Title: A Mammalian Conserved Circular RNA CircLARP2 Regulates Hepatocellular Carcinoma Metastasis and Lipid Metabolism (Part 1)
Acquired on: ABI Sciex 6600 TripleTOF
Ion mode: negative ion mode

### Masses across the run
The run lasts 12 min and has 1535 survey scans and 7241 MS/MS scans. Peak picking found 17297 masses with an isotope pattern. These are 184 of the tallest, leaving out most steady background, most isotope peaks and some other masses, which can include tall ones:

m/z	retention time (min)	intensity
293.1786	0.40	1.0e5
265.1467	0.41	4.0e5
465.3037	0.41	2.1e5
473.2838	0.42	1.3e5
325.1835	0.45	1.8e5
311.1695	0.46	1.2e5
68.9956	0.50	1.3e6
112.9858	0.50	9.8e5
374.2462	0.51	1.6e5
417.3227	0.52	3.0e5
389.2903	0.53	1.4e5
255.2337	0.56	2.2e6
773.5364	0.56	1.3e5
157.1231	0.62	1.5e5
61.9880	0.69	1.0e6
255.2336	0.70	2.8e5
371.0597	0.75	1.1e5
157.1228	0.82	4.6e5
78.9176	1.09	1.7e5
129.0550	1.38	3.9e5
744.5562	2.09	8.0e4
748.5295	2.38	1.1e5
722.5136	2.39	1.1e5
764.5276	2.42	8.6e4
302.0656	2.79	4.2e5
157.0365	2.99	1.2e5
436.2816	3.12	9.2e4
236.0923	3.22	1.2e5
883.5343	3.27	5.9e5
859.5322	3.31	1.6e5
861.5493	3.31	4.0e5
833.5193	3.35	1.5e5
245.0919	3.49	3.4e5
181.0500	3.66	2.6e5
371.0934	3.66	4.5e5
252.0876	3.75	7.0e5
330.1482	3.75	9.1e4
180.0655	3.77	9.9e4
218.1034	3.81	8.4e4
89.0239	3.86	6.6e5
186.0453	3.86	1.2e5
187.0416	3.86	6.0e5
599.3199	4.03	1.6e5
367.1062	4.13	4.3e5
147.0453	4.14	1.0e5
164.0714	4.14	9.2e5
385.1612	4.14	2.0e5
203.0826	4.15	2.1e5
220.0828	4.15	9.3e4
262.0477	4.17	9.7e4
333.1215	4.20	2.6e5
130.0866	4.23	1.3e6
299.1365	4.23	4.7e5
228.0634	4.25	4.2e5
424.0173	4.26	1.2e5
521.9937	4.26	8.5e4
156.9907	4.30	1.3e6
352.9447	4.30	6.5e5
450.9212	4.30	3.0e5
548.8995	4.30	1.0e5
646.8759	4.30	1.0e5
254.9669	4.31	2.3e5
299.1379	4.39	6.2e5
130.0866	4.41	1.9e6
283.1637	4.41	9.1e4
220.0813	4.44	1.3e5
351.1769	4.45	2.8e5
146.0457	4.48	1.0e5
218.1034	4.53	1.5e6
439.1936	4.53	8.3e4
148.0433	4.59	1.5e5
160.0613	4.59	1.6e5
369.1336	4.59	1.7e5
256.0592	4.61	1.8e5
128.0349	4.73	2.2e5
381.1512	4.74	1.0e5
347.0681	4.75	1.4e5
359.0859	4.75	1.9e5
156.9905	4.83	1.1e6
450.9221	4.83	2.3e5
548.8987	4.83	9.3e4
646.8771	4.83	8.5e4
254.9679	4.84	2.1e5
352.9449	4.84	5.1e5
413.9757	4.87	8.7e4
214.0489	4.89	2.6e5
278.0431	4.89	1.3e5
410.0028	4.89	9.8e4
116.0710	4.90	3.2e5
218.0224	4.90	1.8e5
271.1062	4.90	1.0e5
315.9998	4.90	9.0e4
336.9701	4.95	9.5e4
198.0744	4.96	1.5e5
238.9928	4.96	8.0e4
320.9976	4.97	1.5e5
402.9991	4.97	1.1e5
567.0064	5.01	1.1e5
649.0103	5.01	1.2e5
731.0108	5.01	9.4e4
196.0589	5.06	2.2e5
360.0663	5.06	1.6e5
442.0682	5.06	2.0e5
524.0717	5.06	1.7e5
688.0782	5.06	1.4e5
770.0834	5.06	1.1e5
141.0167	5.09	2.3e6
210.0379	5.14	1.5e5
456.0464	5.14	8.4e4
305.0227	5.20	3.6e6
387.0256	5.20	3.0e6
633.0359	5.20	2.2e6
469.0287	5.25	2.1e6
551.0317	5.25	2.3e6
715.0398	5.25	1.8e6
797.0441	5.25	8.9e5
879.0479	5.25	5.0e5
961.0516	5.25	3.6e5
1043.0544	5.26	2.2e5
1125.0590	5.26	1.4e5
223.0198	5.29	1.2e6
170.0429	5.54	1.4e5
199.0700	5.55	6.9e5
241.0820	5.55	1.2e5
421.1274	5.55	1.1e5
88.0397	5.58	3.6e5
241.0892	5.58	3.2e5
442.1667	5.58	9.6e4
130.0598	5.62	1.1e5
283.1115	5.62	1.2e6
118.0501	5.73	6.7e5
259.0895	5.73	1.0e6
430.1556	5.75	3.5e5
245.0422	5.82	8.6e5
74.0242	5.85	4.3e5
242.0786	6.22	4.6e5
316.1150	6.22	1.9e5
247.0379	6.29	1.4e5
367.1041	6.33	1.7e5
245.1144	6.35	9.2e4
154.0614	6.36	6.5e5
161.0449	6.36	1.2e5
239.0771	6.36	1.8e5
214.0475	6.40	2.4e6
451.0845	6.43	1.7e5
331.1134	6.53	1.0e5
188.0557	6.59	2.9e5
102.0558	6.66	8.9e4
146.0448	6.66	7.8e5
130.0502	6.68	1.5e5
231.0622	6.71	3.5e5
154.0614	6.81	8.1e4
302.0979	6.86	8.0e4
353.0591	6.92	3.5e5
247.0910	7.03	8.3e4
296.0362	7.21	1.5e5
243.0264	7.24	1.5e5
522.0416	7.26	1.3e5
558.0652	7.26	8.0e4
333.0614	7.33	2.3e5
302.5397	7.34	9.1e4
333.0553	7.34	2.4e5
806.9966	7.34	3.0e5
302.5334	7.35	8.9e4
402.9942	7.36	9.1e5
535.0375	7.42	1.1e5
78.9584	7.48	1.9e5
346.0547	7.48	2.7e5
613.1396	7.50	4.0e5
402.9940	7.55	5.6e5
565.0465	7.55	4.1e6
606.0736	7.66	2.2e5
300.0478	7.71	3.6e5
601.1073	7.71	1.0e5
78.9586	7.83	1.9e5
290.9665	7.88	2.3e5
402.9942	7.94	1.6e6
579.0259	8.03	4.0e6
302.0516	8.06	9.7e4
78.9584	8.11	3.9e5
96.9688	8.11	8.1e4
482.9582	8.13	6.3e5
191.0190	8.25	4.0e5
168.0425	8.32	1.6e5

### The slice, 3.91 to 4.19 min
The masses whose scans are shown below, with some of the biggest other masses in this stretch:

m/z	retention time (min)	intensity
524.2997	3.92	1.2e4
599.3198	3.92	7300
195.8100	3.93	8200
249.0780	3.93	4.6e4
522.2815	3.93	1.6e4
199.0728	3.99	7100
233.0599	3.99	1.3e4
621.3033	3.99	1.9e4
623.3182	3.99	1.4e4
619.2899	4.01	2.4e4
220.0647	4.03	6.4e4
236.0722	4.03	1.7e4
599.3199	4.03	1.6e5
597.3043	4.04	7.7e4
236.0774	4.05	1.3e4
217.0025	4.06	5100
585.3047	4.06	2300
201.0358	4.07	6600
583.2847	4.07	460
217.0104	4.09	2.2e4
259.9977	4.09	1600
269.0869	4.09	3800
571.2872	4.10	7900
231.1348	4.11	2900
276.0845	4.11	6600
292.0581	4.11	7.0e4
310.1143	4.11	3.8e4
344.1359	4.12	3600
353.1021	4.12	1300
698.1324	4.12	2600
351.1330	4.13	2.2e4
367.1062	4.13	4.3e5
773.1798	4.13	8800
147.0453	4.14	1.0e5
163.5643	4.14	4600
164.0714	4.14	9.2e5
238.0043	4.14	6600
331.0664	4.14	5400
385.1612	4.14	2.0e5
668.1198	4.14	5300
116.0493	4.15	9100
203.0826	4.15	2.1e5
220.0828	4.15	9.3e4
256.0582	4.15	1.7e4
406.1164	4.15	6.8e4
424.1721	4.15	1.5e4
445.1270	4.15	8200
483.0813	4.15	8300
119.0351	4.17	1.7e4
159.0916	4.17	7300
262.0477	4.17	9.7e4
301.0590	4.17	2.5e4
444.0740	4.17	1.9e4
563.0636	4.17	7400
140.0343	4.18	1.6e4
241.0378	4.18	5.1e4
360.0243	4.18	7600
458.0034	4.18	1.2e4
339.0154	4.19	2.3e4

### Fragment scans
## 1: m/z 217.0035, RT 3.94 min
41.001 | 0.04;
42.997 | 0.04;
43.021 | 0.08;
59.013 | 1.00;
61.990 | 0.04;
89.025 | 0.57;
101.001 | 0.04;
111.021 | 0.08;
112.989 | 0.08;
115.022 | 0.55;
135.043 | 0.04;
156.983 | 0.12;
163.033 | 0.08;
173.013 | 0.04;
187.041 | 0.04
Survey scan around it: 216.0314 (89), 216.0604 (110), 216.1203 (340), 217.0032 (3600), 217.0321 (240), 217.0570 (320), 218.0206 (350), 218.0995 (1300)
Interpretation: Mass differences fit C2H4O2 to 156.983. Ranked ion formulas (unconfirmed): C5H5N4O4S- 0.46.

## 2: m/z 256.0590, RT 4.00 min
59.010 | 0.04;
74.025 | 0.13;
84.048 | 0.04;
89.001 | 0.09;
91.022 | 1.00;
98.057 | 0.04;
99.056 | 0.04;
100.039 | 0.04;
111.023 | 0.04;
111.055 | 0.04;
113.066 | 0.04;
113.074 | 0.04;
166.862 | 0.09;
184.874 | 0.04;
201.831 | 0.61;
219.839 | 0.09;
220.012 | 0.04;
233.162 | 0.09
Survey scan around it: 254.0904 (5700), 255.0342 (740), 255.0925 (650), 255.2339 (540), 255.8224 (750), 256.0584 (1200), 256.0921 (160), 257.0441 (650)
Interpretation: Tentative composition C8H15ClNO6-. A better scan would help confirm this. Much of the strong signal is not assigned to this ion.

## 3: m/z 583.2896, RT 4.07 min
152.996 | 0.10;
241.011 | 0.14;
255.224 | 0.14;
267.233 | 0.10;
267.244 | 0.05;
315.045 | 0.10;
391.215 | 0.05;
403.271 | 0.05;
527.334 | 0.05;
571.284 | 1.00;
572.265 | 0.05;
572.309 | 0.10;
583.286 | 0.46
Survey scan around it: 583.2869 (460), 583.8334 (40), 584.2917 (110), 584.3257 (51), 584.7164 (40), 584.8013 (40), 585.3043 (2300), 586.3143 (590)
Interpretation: Tentatively the lipid LPI 17:1 (C26H49O12P, [M-H]-). Confidence 0.51.
Annotated peaks:
583.286: C26H48O12P- (precursor)
403.271: C21H39O7-
267.233: C17H31O2-
241.011: C6H10O8P-
152.996: C3H6O5P-

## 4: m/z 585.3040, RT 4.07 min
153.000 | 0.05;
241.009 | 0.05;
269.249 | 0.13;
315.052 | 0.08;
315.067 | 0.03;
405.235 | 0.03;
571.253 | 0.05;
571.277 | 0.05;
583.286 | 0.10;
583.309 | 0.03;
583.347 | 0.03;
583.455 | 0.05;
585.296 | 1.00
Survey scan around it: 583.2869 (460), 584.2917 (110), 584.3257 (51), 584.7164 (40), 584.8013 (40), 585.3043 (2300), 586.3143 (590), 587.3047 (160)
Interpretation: Lipid: LPI 17:0 (C26H51O12P, [M-H]-). The spectrum gives chain length, not branching or attachment site.
Annotated peaks:
269.249: C17H33O2-

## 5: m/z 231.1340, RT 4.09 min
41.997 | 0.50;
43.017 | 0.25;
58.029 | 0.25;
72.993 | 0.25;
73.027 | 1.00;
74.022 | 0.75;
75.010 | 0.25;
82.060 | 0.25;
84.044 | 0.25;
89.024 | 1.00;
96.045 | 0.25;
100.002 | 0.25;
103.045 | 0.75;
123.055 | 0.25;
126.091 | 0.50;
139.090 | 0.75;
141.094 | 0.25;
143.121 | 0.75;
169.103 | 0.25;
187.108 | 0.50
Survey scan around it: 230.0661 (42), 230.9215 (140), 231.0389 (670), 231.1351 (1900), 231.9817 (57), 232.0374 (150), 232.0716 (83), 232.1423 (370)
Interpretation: Tentative composition C10H19N2O4-. Much of the strong signal is not assigned to this ion.

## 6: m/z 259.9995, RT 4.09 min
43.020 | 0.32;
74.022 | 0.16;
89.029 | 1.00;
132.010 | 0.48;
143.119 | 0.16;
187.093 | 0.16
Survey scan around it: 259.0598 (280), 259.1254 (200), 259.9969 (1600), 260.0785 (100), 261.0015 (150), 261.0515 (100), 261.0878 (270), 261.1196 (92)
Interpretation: Small ions: 43.020 C2H3O-.

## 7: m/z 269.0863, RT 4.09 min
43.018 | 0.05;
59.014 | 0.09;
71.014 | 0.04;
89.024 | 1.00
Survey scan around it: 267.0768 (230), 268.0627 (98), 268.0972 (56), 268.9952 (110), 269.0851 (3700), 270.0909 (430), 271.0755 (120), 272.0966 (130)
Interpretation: Composition C9H17O9-; not identified further. Confidence 0.99.
Annotated peaks:
89.024: C3H5O3-
59.014: C2H3O2-
43.018: C2H3O-

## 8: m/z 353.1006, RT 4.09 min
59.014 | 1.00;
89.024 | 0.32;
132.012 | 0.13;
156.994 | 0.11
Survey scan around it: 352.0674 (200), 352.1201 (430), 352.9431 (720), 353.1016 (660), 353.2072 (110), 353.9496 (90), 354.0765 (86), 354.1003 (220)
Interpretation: Small ions: 89.024 C3H5O3-, 59.014 C2H3O2-. Often a marker: 89.024 (lactate); isomers are possible. The spectrum may be mixed.

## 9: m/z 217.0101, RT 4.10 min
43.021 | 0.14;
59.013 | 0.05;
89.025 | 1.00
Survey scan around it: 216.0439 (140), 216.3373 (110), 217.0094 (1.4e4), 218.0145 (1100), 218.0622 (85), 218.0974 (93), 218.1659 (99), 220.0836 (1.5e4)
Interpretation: Small ions: 59.013 C2H3O2-. Ranked ion formulas (unconfirmed): C4H10O8P- 0.12; C8H10O3PS- 0.10.

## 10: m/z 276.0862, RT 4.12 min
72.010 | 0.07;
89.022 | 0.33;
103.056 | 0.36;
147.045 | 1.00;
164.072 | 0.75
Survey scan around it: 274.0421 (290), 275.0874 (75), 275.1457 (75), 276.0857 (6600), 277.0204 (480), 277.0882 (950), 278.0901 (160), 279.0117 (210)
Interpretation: Small ions: 103.056 C8H7-, 72.010 C2H2NO2-.

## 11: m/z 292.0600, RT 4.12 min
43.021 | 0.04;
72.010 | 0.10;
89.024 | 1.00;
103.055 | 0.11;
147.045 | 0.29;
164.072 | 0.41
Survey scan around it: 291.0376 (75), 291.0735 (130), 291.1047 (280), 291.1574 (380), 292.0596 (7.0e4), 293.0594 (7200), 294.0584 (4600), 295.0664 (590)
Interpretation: Ranked ion formulas (unconfirmed): C10H15NO7P- 0.72; C11H15ClNO6- 0.09. If right, neutral C10H16NO7P, [M-H]-. Assuming C10H15NO7P-: fragment formulas: 164.072 C9H10NO2-, 147.045 C9H7O2-, 103.055 C8H7-, 89.024 C3H5O3-, 72.010 C2H2NO2-.

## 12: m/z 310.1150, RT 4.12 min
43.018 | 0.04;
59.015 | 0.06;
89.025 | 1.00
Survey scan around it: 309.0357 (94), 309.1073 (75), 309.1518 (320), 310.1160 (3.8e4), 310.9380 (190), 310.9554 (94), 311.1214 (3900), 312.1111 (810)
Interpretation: Tentative composition C11H20NO9-. Confidence 0.70.
Annotated peaks:
89.025: C3H5O3-
59.015: C2H3O2-
43.018: C2H3O-

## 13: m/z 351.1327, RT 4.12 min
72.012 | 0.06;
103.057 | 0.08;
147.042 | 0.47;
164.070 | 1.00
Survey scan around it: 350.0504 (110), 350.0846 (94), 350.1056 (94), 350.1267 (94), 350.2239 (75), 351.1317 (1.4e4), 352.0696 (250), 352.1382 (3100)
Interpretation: Ranked ion formulas (unconfirmed): C18H18F3N2O2- 0.27.

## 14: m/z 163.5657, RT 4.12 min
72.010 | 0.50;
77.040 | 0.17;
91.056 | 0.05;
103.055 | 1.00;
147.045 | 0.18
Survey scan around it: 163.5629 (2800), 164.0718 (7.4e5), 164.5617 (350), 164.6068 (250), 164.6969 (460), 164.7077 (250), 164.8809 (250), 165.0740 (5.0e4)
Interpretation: Unassigned. The spectrum may be mixed.

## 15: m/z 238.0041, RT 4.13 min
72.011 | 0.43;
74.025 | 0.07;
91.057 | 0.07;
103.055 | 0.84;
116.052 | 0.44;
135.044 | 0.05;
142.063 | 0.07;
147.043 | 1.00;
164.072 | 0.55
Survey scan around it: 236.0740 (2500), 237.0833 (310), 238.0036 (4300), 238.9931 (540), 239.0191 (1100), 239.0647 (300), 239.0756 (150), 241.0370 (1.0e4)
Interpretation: Small ions: 74.025 C2H4NO2-.

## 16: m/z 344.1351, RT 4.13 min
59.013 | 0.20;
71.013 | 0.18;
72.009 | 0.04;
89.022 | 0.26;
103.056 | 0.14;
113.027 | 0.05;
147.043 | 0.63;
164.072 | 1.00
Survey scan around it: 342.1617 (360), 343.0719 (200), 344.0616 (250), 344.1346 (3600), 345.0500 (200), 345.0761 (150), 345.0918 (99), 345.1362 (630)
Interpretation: Composition C15H22NO8-; not identified further. Confidence 0.97.
Annotated peaks:
164.072: C9H10NO2-
103.056: C8H7-
72.009: C2H2NO2-
71.013: C3H3O2-
59.013: C2H3O2-
Possible structures for C15H23NO8 [M-H]- (probability):
NC(Cc1ccccc1)C(=O)OC(O)C(O)C(O)C(O)C(O)CO 0.34
O=C(O)C(Cc1ccccc1)NC(O)C(O)C(O)C(O)C(O)CO 0.08
none of these 0.58

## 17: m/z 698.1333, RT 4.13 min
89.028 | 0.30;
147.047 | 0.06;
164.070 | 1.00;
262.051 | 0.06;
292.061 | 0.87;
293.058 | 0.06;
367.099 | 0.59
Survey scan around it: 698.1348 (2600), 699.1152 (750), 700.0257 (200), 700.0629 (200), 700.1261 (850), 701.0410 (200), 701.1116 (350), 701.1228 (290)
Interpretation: Ranked ion formulas (unconfirmed): C32H28NO17- 0.18.

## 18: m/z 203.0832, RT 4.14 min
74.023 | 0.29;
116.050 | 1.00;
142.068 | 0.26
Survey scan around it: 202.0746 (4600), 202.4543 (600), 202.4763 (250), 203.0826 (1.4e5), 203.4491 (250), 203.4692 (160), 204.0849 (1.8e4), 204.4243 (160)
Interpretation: Neutral formula C11H12N2O2 ([M-H]-); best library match Tryptophan, SMILES NC(Cc1c[nH]c2ccccc12)C(=O)O.
Annotated peaks:
116.050: C8H6N- loss of C3H5NO2
74.023: C2H4NO2- glycinate

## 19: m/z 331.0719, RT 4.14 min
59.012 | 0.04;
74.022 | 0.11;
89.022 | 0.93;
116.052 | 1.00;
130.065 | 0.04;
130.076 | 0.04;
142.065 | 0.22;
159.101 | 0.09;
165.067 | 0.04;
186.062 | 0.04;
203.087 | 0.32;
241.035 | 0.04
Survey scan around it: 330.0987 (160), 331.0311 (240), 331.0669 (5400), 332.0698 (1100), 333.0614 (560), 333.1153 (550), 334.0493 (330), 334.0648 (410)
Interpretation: Small ions: 116.052 C8H6N-. Ranked ion formulas (unconfirmed): C11H15N4O6S- 0.37.

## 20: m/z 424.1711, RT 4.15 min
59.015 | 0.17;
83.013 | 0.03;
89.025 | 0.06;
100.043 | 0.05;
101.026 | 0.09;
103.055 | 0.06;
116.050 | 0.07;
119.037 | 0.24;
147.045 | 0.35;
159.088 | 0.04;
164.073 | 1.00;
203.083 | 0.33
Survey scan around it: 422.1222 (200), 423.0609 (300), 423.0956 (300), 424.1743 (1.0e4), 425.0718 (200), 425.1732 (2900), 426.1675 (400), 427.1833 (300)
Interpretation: Tentative composition C19H26N3O8-. Confidence 0.67.
Annotated peaks:
203.083: C11H11N2O2-
147.045: C9H7O2-
116.050: C8H6N-
103.055: C8H7-
89.025: C3H5O3-
59.015: C2H3O2-

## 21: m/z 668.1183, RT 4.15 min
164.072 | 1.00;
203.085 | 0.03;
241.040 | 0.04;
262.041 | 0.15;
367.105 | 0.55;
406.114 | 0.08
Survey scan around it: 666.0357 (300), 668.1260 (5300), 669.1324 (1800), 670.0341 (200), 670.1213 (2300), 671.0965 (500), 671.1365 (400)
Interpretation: Ranked ion formulas (unconfirmed): C31H27NO14P- 0.09.

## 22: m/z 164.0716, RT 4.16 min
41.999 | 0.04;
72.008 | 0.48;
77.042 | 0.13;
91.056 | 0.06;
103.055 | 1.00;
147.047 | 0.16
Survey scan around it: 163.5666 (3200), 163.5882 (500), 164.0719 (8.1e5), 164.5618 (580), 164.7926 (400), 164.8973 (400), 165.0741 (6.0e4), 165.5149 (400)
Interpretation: Likely Phenylalanine, NC(Cc1ccccc1)C(=O)O (C9H11NO2, [M-H]-). Confidence 0.80. Likely class: Carboxylic acids and derivatives. A better scan would help confirm this.
Annotated peaks:
103.055: C8H7- loss of CH3NO2
91.056: C7H7- loss of C2H3NO2
Possible structures for C9H11NO2 [M-H]- (probability):
Phenylalanine, NC(Cc1ccccc1)C(=O)O 0.80
2-amino-2-cyclohepta-2,4,6-trien-1-ylacetic acid, NC(C(=O)O)C1C=CC=CC=C1 0.04
none of these 0.16

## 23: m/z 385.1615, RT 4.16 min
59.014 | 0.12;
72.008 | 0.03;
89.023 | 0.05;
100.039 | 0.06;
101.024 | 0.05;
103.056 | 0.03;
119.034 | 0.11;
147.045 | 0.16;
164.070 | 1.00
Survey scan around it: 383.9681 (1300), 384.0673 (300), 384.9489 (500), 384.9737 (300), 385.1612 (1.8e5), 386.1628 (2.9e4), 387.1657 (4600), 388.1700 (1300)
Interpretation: Tentative composition C17H25N2O8-. Confidence 0.59.
Annotated peaks:
147.045: C9H7O2-
119.034: C4H7O4-
101.024: C4H5O3-
59.014: C2H3O2-

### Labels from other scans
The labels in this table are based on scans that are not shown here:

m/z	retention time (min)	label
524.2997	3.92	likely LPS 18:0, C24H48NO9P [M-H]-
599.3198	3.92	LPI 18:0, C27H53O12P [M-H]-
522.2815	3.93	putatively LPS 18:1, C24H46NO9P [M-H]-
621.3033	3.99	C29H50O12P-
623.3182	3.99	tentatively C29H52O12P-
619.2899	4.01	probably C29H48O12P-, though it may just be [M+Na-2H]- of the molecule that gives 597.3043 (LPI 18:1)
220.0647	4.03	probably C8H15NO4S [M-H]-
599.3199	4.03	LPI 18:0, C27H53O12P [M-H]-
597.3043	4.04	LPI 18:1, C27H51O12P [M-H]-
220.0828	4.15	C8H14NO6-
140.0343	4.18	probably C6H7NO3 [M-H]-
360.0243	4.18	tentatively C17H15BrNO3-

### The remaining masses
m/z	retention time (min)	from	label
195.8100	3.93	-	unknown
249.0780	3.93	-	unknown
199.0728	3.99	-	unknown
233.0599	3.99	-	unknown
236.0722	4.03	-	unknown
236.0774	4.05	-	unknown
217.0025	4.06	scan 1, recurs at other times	unknown (perhaps background, or a peak's tail)
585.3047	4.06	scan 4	LPI 17:0, C26H51O12P [M-H]-
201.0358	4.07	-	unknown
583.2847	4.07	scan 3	tentatively LPI 17:1, C26H49O12P [M-H]-, often an added standard
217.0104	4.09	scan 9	unknown
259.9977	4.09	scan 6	unknown
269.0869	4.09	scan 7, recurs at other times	C9H17O9- (perhaps background, or a peak's tail)
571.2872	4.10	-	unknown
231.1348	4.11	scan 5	tentatively C10H19N2O4- (the spectrum may be mixed)
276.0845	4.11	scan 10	unknown
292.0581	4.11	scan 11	unknown
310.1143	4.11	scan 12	tentatively C11H20NO9-
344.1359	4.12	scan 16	C15H22NO8-
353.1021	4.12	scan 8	unknown
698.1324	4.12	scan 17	unknown
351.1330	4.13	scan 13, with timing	probably [2M+Na-2H]- of the molecule that gives 164.0714 (likely Phenylalanine)
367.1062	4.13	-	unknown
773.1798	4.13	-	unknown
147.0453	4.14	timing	probably an in-source fragment of the molecule that gives 385.1612 (tentatively C17H25N2O8-)
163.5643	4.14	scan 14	unknown
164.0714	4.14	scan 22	likely Phenylalanine, C9H11NO2 [M-H]-
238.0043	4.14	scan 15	unknown
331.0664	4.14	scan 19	unknown
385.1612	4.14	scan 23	tentatively C17H25N2O8-
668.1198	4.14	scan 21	unknown
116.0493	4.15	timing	probably an in-source fragment of the molecule that gives 203.0826 (putatively Tryptophan)
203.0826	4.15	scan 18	putatively Tryptophan, C11H12N2O2 [M-H]-
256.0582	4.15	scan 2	tentatively C8H15ClNO6- (the spectrum may be mixed)
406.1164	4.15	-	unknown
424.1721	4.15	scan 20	tentatively C19H26N3O8-
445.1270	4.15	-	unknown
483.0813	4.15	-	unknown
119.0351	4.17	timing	probably an in-source fragment of the molecule that gives 385.1612 (tentatively C17H25N2O8-)
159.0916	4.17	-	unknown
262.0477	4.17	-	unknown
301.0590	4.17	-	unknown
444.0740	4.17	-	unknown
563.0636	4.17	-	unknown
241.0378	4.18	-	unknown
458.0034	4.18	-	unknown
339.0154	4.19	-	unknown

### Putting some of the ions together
- At 4.14 min, 2 masses probably come from one molecule, likely Phenylalanine (C9H11NO2): 164.0714 [M-H]- and 351.1330 [2M+Na-2H]-.
- At 4.15 min, 2 masses probably come from one molecule, putatively Tryptophan (C11H12N2O2): 203.0826 [M-H]- and 116.0493 fragment.